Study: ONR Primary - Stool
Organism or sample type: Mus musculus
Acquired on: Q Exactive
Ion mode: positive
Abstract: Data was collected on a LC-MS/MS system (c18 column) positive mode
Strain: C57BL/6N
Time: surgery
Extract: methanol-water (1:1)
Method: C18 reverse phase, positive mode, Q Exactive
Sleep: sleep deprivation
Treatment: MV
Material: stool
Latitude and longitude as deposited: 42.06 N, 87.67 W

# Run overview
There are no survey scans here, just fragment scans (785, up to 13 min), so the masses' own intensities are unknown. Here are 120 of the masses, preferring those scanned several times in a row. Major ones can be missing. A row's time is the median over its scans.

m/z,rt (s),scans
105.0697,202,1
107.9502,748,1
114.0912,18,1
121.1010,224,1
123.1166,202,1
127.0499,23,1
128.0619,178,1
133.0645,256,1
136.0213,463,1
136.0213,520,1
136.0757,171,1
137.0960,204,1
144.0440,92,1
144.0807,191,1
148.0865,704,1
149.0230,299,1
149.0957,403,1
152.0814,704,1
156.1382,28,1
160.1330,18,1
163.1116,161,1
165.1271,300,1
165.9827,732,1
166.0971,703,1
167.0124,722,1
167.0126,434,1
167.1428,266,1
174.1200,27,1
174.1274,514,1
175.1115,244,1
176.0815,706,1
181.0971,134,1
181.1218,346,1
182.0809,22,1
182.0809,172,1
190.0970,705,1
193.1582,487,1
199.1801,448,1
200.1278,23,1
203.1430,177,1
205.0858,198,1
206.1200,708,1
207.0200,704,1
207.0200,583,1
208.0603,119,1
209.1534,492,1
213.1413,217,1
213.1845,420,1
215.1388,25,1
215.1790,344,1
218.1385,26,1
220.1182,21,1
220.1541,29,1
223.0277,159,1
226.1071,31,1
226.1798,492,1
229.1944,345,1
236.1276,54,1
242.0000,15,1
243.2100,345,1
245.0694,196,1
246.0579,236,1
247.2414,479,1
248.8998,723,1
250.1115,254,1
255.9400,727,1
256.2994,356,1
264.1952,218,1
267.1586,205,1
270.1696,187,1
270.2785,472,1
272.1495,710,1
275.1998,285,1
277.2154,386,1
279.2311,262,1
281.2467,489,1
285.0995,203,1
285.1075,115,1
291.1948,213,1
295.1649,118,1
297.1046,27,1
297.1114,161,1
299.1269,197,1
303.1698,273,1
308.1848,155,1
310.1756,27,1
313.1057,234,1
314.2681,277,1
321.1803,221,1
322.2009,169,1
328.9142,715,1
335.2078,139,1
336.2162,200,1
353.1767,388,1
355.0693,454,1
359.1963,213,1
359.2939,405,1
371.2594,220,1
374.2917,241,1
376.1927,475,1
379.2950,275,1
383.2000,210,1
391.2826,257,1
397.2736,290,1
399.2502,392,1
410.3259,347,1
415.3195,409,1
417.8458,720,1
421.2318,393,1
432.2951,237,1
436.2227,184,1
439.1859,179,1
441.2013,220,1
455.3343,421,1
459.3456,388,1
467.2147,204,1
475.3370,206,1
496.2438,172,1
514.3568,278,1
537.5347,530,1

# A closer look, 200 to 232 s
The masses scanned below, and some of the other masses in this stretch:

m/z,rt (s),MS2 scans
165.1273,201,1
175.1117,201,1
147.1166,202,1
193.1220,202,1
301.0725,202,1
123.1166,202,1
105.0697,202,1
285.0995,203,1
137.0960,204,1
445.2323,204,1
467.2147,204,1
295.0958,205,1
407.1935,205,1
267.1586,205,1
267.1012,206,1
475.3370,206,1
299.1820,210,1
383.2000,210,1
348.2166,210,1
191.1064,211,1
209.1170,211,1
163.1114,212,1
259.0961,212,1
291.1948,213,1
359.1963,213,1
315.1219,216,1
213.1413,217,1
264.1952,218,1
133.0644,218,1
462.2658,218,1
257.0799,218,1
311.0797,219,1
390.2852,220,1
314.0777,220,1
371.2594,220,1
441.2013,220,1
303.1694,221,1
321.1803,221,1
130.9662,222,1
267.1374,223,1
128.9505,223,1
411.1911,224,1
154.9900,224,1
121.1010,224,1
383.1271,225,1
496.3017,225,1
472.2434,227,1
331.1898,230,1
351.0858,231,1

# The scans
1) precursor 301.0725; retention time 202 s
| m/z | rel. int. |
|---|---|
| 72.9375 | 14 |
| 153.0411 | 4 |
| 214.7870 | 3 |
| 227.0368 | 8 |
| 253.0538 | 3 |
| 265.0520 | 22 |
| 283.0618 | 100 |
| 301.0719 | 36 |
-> Ranked ion formulas (unconfirmed): C16H14ClN2O2+ 0.52. The first would be C16H13ClN2O2 as [M+H]+. If C16H14ClN2O2+: fragments: 283.0618 C16H12ClN2O+, 265.0520 C16H10ClN2+, 227.0368 C13H8ClN2+. Losses from the precursor: H2O to 283.0618, 2 H2O to 265.0520.

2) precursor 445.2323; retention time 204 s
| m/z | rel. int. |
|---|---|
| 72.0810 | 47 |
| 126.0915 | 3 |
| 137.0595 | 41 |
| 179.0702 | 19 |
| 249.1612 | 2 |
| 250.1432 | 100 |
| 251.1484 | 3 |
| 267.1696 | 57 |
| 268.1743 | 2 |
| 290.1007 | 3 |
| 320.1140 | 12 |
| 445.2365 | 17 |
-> Tentatively JBIR-94, COc1cc(CCC(=O)NCCCCNC(=O)CCc2ccc(O)c(OC)c2)ccc1O (C24H32N2O6, [M+H]+). Estimated probability 0.69. Likely class: Phenols.
Peak assignments:
  72.0810 C4H10N+
  137.0595 C8H9O2+
  179.0702 C10H11O3+
  250.1432 C14H20NO3+ (C10H13NO3 lost)
  267.1696 C14H23N2O3+ (C10H10O3 lost)
  445.2365 C24H33N2O6+ precursor
Possible structures for C24H32N2O6 [M+H]+ (probability):
  JBIR-94, COc1cc(CCC(=O)NCCCCNC(=O)CCc2ccc(O)c(OC)c2)ccc1O: 69%
  none of these: 31%

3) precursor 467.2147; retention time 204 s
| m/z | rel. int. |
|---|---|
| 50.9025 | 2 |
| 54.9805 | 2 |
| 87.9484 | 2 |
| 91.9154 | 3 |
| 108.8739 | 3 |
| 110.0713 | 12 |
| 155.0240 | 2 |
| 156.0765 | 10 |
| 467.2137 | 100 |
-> Comes out with scan 2, and the two masses fit one molecule, C24H32N2O6, as [M+H]+ there and [M+Na]+ here. That would make the ion C24H32N2NaO6+.

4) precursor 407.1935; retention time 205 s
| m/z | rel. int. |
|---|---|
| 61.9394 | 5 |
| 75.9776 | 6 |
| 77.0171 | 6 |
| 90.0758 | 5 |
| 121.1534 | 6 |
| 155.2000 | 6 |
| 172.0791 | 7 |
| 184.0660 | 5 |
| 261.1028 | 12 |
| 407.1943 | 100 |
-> The ion is C22H28N2NaO4+. Another ion of the same compound would help confirm this.

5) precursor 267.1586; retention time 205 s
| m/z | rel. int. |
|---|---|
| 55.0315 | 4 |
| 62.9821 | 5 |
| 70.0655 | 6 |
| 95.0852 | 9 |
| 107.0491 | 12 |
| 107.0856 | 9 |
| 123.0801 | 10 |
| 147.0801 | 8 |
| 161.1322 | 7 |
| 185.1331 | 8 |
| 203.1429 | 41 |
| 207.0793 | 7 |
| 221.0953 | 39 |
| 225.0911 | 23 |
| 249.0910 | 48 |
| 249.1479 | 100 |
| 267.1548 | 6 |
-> Likely formula C15H22O4 ([M+H]+, ion C15H23O4+). Estimated probability 0.89.
Peak assignments:
  95.0852 C7H11+ (C8H12O4 lost)
  107.0491 C7H7O+ (C8H16O3 lost)
  107.0856 C8H11+ (C7H12O4 lost)
  123.0801 C8H11O+ (C7H12O3 lost)
  147.0801 C10H11O+ (C5H12O3 lost)
  161.1322 C12H17+ (C3H6O4 lost)
  185.1331 C14H17+
  203.1429 C14H19O+ (CH2O2 + H2O lost)
  249.1479 C15H21O3+ (H2O lost)

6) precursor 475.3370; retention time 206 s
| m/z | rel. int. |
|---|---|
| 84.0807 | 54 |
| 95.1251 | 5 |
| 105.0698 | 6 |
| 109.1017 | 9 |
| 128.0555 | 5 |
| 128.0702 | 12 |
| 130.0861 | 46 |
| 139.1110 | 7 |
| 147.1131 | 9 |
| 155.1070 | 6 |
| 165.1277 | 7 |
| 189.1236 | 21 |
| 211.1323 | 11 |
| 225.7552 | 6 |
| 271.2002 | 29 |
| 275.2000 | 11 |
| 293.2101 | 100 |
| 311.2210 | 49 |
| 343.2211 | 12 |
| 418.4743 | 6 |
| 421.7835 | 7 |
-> Best ion formula, uncertain: C24H47N2O7+. Estimated probability 0.59.
Peak assignments:
  84.0807 C5H10N+
  105.0698 C8H9+
  109.1017 C8H13+
  128.0702 C6H10NO2+
  130.0861 C6H12NO2+
  139.1110 C9H15O+
  147.1131 C6H15N2O2+
  155.1070 C9H15O2+
  165.1277 C11H17O+
  189.1236 C8H17N2O3+
  211.1323 C12H19O3+
  271.2002 C14H27N2O3+
  311.2210 C18H31O4+ (C6H16N2O3 lost)
  343.2211 C17H31N2O5+ (C7H16O2 lost)

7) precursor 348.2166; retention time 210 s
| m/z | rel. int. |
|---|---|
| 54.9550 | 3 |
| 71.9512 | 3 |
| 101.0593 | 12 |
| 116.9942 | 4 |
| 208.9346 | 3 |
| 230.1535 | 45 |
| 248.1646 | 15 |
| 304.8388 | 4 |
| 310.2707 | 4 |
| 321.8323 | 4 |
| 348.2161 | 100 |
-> Likely formula C20H29NO4 ([M+H]+, ion C20H30NO4+). Estimated probability 0.84.
Peak assignments:
  101.0593 C5H9O2+
  230.1535 C15H20NO+ (C5H10O3 lost)
  248.1646 C15H22NO2+ (C5H8O2 lost)
  348.2161 C20H30NO4+ precursor

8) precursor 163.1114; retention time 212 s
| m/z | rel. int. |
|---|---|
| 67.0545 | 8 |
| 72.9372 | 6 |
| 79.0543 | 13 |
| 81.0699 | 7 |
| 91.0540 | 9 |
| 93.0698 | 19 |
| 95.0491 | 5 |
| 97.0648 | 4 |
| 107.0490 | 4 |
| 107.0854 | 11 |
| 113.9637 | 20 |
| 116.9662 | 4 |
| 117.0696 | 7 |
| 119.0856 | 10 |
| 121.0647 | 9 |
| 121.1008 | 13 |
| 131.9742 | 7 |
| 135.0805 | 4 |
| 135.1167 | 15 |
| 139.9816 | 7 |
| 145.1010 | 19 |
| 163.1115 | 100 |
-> The ion is C11H15O+. Estimated probability 1.00.
Peak assignments:
  67.0545 C5H7+ (C6H8O lost)
  79.0543 C6H7+ (C5H8O lost)
  81.0699 C6H9+ (C5H6O lost)
  91.0540 C7H7+ (C4H8O lost)
  93.0698 C7H9+ (C4H6O lost)
  95.0491 C6H7O+ (C5H8 lost)
  97.0648 C6H9O+ (C5H6 lost)
  107.0490 C7H7O+ (C4H8 lost)
  107.0854 C8H11+ (C3H4O lost)
  117.0696 C9H9+ (C2H6O lost)
  119.0856 C9H11+ (C2H4O lost)
  121.0647 C8H9O+ (C3H6 lost)
  121.1008 C9H13+ (C2H2O lost)
  135.0805 C9H11O+ (C2H4 lost)
  135.1167 C10H15+ (CO lost)
  145.1010 C11H13+ (H2O lost)
  163.1115 C11H15O+ precursor

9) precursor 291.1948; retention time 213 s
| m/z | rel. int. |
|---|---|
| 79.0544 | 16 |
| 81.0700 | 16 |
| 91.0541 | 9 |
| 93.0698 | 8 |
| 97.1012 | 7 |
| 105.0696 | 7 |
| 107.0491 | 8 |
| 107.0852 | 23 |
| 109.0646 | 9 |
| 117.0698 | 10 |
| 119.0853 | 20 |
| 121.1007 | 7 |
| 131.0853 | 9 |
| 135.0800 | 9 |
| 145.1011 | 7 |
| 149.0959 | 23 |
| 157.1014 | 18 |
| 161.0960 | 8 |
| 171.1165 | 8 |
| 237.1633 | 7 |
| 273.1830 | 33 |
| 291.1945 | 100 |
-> The ion is C18H27O3+. Estimated probability 1.00.
Peak assignments:
  79.0544 C6H7+
  81.0700 C6H9+
  91.0541 C7H7+
  93.0698 C7H9+ (C11H18O3 lost)
  97.1012 C7H13+ (C11H14O3 lost)
  105.0696 C8H9+ (C10H18O3 lost)
  107.0491 C7H7O+ (C11H20O2 lost)
  107.0852 C8H11+ (C10H16O3 lost)
  109.0646 C7H9O+ (C11H18O2 lost)
  117.0698 C9H9+ (C9H18O3 lost)
  119.0853 C9H11+ (C9H16O3 lost)
  121.1007 C9H13+ (C9H14O3 lost)
  131.0853 C10H11+ (C8H16O3 lost)
  135.0800 C9H11O+ (C9H16O2 lost)
  145.1011 C11H13+ (C7H14O3 lost)
  149.0959 C10H13O+ (C8H14O2 lost)
  157.1014 C12H13+ (C6H14O3 lost)
  161.0960 C11H13O+ (C7H14O2 lost)
  171.1165 C13H15+ (C5H12O3 lost)
  237.1633 C18H21+ (3 H2O lost)
  291.1945 C18H27O3+ precursor

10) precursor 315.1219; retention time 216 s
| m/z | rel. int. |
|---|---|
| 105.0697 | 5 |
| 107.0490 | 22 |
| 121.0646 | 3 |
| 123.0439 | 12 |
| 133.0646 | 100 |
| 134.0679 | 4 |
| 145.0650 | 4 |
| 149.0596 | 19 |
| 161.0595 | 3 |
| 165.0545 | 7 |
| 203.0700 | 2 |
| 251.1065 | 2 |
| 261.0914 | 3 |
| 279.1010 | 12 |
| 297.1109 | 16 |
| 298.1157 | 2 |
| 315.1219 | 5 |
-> Likely formula C18H18O5 ([M+H]+, ion C18H19O5+). Estimated probability 0.99.
Peak assignments:
  105.0697 C8H9+
  107.0490 C7H7O+
  123.0439 C7H7O2+ (C11H12O3 lost)
  133.0646 C9H9O+ (C9H10O4 lost)
  145.0650 C10H9O+ (C8H10O4 lost)
  149.0596 C9H9O2+ (C9H10O3 lost)
  165.0545 C9H9O3+ (C9H10O2 lost)
  279.1010 C18H15O3+ (2 H2O lost)
  297.1109 C18H17O4+ (H2O lost)
  315.1219 C18H19O5+ precursor
Possible structures for C18H18O5 [M+H]+ (probability):
  5-Hydroxyenterolactone, O=C1OCC(Cc2cccc(O)c2)C1Cc1cc(O)cc(O)c1: 26%
  4'-Hydroxyenterolactone, O=C1OCC(Cc2ccc(O)c(O)c2)C1Cc1cccc(O)c1: 10%
  4-Hydroxyenterolactone, O=C1OCC(Cc2cccc(O)c2)C1Cc1ccc(O)c(O)c1: 8%
  6'-Hydroxyenterolactone, O=C1OCC(Cc2cc(O)ccc2O)C1Cc1cccc(O)c1: 4%
  6-Hydroxyenterolactone, O=C1OCC(Cc2cccc(O)c2)C1Cc1cc(O)ccc1O: 4%
  none of these: 48%

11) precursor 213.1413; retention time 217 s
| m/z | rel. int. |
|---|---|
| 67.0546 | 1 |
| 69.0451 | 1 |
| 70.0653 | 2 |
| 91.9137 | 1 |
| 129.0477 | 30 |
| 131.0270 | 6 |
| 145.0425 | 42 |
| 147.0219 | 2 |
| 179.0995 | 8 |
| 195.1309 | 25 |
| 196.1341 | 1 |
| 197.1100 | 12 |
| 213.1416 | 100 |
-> Losses from the precursor: H2O to 195.1309. By mass alone: 70.0653 C4H8N+.

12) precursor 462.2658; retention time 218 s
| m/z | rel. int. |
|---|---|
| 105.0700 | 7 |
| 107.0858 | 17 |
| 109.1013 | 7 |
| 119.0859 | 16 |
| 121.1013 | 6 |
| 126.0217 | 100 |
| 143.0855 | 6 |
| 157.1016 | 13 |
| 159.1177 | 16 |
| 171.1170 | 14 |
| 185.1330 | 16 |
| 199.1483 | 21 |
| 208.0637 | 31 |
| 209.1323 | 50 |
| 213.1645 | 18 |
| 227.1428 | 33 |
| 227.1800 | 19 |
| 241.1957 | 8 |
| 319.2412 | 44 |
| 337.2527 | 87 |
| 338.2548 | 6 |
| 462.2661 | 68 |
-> Best ion formula, uncertain: C26H40NO4S+. Estimated probability 0.64.
Peak assignments:
  105.0700 C8H9+
  107.0858 C8H11+
  109.1013 C8H13+
  119.0859 C9H11+
  121.1013 C9H13+
  126.0217 C2H8NO3S+
  143.0855 C11H11+
  157.1016 C12H13+
  171.1170 C13H15+
  185.1330 C14H17+
  199.1483 C15H19+
  208.0637 C7H14NO4S+
  209.1323 C16H17+
  213.1645 C16H21+
  227.1428 C16H19O+
  227.1800 C17H23+
  241.1957 C18H25+
  319.2412 C24H31+
  337.2527 C24H33O+ (C2H7NO3S lost)
  462.2661 C26H40NO4S+ precursor

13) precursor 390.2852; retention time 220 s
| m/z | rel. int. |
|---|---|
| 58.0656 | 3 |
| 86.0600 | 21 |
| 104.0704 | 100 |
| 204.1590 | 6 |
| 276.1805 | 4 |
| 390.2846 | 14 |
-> Best ion formula, uncertain: C20H40NO6+. Another ion of the same compound would help confirm this. Estimated probability 0.61.
Peak assignments:
  204.1590 C10H22NO3+ (C10H18O3 lost)
  390.2846 C20H40NO6+ precursor

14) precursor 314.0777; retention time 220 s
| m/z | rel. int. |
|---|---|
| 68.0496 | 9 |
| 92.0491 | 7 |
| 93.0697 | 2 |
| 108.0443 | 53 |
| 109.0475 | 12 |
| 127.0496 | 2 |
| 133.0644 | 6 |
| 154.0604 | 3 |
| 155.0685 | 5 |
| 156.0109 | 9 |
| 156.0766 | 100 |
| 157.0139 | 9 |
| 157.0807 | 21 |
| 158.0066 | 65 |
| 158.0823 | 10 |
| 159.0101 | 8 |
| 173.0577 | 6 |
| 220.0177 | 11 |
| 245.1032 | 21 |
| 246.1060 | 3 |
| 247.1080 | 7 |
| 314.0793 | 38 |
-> By mass alone: 156.0766 C6H10N3O2+, 108.0443 C6H6NO+, 92.0491 C6H6N+, 68.0496 C4H6N+.

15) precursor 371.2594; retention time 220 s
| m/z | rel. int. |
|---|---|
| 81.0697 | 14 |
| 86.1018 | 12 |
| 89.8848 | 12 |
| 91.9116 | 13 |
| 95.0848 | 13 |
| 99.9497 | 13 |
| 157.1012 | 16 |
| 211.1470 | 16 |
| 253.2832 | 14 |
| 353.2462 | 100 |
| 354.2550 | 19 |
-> Best ion formula, uncertain: C24H35O3+. Estimated probability 0.86. Likely class: Steroids and steroid derivatives. A better scan would help confirm this.
Peak assignments:
  81.0697 C6H9+
  95.0848 C7H11+
  157.1012 C12H13+
  211.1470 C16H19+ (C8H16O3 lost)
  353.2462 C24H33O2+ (H2O lost)
  354.2550 C24H34O2+•
Possible structures (probability):
  3-Dehydrocholic acid, CC(CCC(=O)O)C1CCC2C3C(O)CC4CC(=O)CCC4(C)C3CC(O)C12C as [M+H-2H2O]+: 14%
  3-oxochola-4,6-dien-24-oate, CC(CCC(=O)O)C1CCC2C3C=CC4=CC(=O)CCC4(C)C3CCC12C as [M+H]+: 9%
  none of these: 77%

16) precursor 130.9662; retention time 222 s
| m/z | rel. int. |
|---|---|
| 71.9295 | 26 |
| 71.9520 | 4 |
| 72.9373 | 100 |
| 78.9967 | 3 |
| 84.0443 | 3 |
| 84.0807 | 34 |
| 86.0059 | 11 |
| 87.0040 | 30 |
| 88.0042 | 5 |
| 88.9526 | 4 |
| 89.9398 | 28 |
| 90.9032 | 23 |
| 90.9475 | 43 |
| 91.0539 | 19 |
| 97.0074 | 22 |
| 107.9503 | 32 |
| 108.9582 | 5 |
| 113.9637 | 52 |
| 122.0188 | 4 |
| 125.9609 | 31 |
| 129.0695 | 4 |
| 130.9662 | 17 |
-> Likely inorganic or metal-containing ion. Estimated probability 0.80.

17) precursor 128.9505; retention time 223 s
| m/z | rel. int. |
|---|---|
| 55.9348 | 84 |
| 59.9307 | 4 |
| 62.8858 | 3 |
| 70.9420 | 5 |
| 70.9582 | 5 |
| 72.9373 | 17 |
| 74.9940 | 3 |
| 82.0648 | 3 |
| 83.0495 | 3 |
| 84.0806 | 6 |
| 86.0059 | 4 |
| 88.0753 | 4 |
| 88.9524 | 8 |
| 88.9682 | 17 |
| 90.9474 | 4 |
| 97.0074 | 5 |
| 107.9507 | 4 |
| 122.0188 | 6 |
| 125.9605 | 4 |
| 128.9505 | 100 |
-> Likely inorganic or metal-containing ion. Estimated probability 0.80.

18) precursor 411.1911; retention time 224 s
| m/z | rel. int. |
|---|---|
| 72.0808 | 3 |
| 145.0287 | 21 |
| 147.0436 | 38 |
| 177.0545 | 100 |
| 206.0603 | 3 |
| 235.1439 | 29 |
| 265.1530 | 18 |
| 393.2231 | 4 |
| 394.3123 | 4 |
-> [M+H]+ of C23H26N2O5, probably COc1cc(C=CC(=O)NCCCCNC(=O)C=Cc2ccc(O)cc2)ccc1O. Estimated probability 0.72. Likely class: Cinnamic acids and derivatives.
Peak assignments:
  145.0287 C9H5O2+
  147.0436 C9H7O2+ coumaroyl acylium
  177.0545 C10H9O3+ feruloyl acylium
  235.1439 C13H19N2O2+ (C10H8O3 lost)
Possible structures for C23H26N2O5 [M+H]+ (probability):
  COc1cc(C=CC(=O)NCCCCNC(=O)C=Cc2ccc(O)cc2)ccc1O: 72%
  Coumaroyl feruloylputrescine, COc1cc(C=CC(=O)N(CCCCN)C(=O)C=Cc2ccc(O)cc2)ccc1O: 4%
  none of these: 24%

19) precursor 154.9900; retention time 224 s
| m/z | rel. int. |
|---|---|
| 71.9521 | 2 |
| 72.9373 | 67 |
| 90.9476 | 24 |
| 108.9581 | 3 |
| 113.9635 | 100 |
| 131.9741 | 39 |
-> Likely inorganic or metal-containing ion. Estimated probability 0.80.

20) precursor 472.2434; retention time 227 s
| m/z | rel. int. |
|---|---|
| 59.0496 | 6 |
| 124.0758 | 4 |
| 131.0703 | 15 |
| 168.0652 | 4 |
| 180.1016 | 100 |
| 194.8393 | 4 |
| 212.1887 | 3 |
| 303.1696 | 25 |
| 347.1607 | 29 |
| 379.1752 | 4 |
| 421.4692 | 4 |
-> Best ion formula, uncertain: C25H34N3O6+. Another ion of the same compound would help confirm this. Estimated probability 0.86.
Peak assignments:
  59.0496 C3H7O+
  131.0703 C6H11O3+
  180.1016 C10H14NO2+
  303.1696 C17H23N2O3+ (C8H11NO3 lost)
  347.1607 C18H23N2O5+ (C7H11NO lost)

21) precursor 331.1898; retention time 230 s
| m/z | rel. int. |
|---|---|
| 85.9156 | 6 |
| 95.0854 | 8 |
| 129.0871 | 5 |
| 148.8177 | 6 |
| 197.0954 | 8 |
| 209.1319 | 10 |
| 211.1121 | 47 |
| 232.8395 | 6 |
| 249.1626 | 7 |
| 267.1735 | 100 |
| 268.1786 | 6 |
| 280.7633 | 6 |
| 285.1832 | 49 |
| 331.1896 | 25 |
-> [M+H]+ of C20H26O4; a weak lead is 15-Hydroxy-7-oxodehydroabietic acid, CC(C)(O)c1ccc2c(c1)C(=O)CC1C(C)(C(=O)O)CCCC21C or something close to it. Estimated probability 0.64. Likely class: Prenol lipids.
Peak assignments:
  95.0854 C7H11+
  197.0954 C14H13O+ (C6H14O3 lost)
  209.1319 C16H17+ (C4H10O4 lost)
  211.1121 C15H15O+ (C5H12O3 lost)
  249.1626 C19H21+
  267.1735 C19H23O+ (CH2O2 + H2O lost)
  331.1896 C20H27O4+ precursor
Possible structures for C20H26O4 [M+H]+ (probability):
  15-Hydroxy-7-oxodehydroabietic acid, CC(C)(O)c1ccc2c(c1)C(=O)CC1C(C)(C(=O)O)CCCC21C: 23%
  C=C(CO)c1ccc2c(c1)C(O)CC1C(C)(C(=O)O)CCCC21C: 12%
  none of these: 65%

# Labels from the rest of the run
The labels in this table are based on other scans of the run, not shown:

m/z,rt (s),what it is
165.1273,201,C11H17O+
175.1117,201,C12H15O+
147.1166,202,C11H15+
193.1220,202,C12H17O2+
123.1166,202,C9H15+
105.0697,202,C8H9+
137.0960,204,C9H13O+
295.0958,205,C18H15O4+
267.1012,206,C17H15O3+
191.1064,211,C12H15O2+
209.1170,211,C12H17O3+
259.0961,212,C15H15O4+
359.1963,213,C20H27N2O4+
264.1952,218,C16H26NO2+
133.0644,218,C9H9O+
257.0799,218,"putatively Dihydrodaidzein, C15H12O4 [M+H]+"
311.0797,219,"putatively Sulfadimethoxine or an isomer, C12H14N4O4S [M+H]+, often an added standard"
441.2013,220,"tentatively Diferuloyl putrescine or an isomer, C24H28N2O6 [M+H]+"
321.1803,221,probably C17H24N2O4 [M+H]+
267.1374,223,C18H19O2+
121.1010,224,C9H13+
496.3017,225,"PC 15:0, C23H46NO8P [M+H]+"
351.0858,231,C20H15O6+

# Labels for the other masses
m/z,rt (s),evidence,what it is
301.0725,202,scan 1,unknown
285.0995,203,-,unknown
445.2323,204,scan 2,"tentatively JBIR-94, C24H32N2O6 [M+H]+"
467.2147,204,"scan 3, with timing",probably [M+Na]+ of the molecule that gives 445.2323 (tentatively JBIR-94)
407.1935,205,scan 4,probably C22H28N2NaO4+
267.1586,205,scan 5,probably C15H22O4 [M+H]+
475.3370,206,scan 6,tentatively C24H47N2O7+
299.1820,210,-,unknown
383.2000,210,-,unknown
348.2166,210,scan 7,probably C20H29NO4 [M+H]+
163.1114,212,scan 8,C11H15O+
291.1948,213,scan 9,C18H27O3+
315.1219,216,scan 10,probably C18H18O5 [M+H]+
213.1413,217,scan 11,unknown
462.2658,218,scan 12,tentatively C26H40NO4S+
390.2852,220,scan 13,tentatively C20H40NO6+
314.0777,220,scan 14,unknown
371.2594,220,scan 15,tentatively C24H35O3+
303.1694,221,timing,probably [M+H-H2O]+ of the molecule that gives 321.1803 (C17H24N2O4)
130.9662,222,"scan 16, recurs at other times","probably an inorganic or metal-containing ion (perhaps background, or a peak's tail)"
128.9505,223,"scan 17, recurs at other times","probably an inorganic or metal-containing ion (perhaps background, or a peak's tail)"
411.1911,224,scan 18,"likely COc1cc(C=CC(=O)NCCCCNC(=O)C=Cc2ccc(O)cc2)ccc1O, C23H26N2O5 [M+H]+"
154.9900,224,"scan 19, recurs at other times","probably an inorganic or metal-containing ion (perhaps background, or a peak's tail)"
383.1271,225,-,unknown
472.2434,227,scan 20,tentatively C25H34N3O6+
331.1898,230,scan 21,"tentatively 15-Hydroxy-7-oxodehydroabietic acid or an isomer, C20H26O4 [M+H]+"

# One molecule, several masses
- At 204 s, 2 masses probably come from one molecule, tentatively JBIR-94 (C24H32N2O6): 445.2323 [M+H]+ and 467.2147 [M+Na]+.
- At 221 s, 2 masses probably come from one molecule, C17H24N2O4: 321.1803 [M+H]+ and 303.1694 [M+H-H2O]+.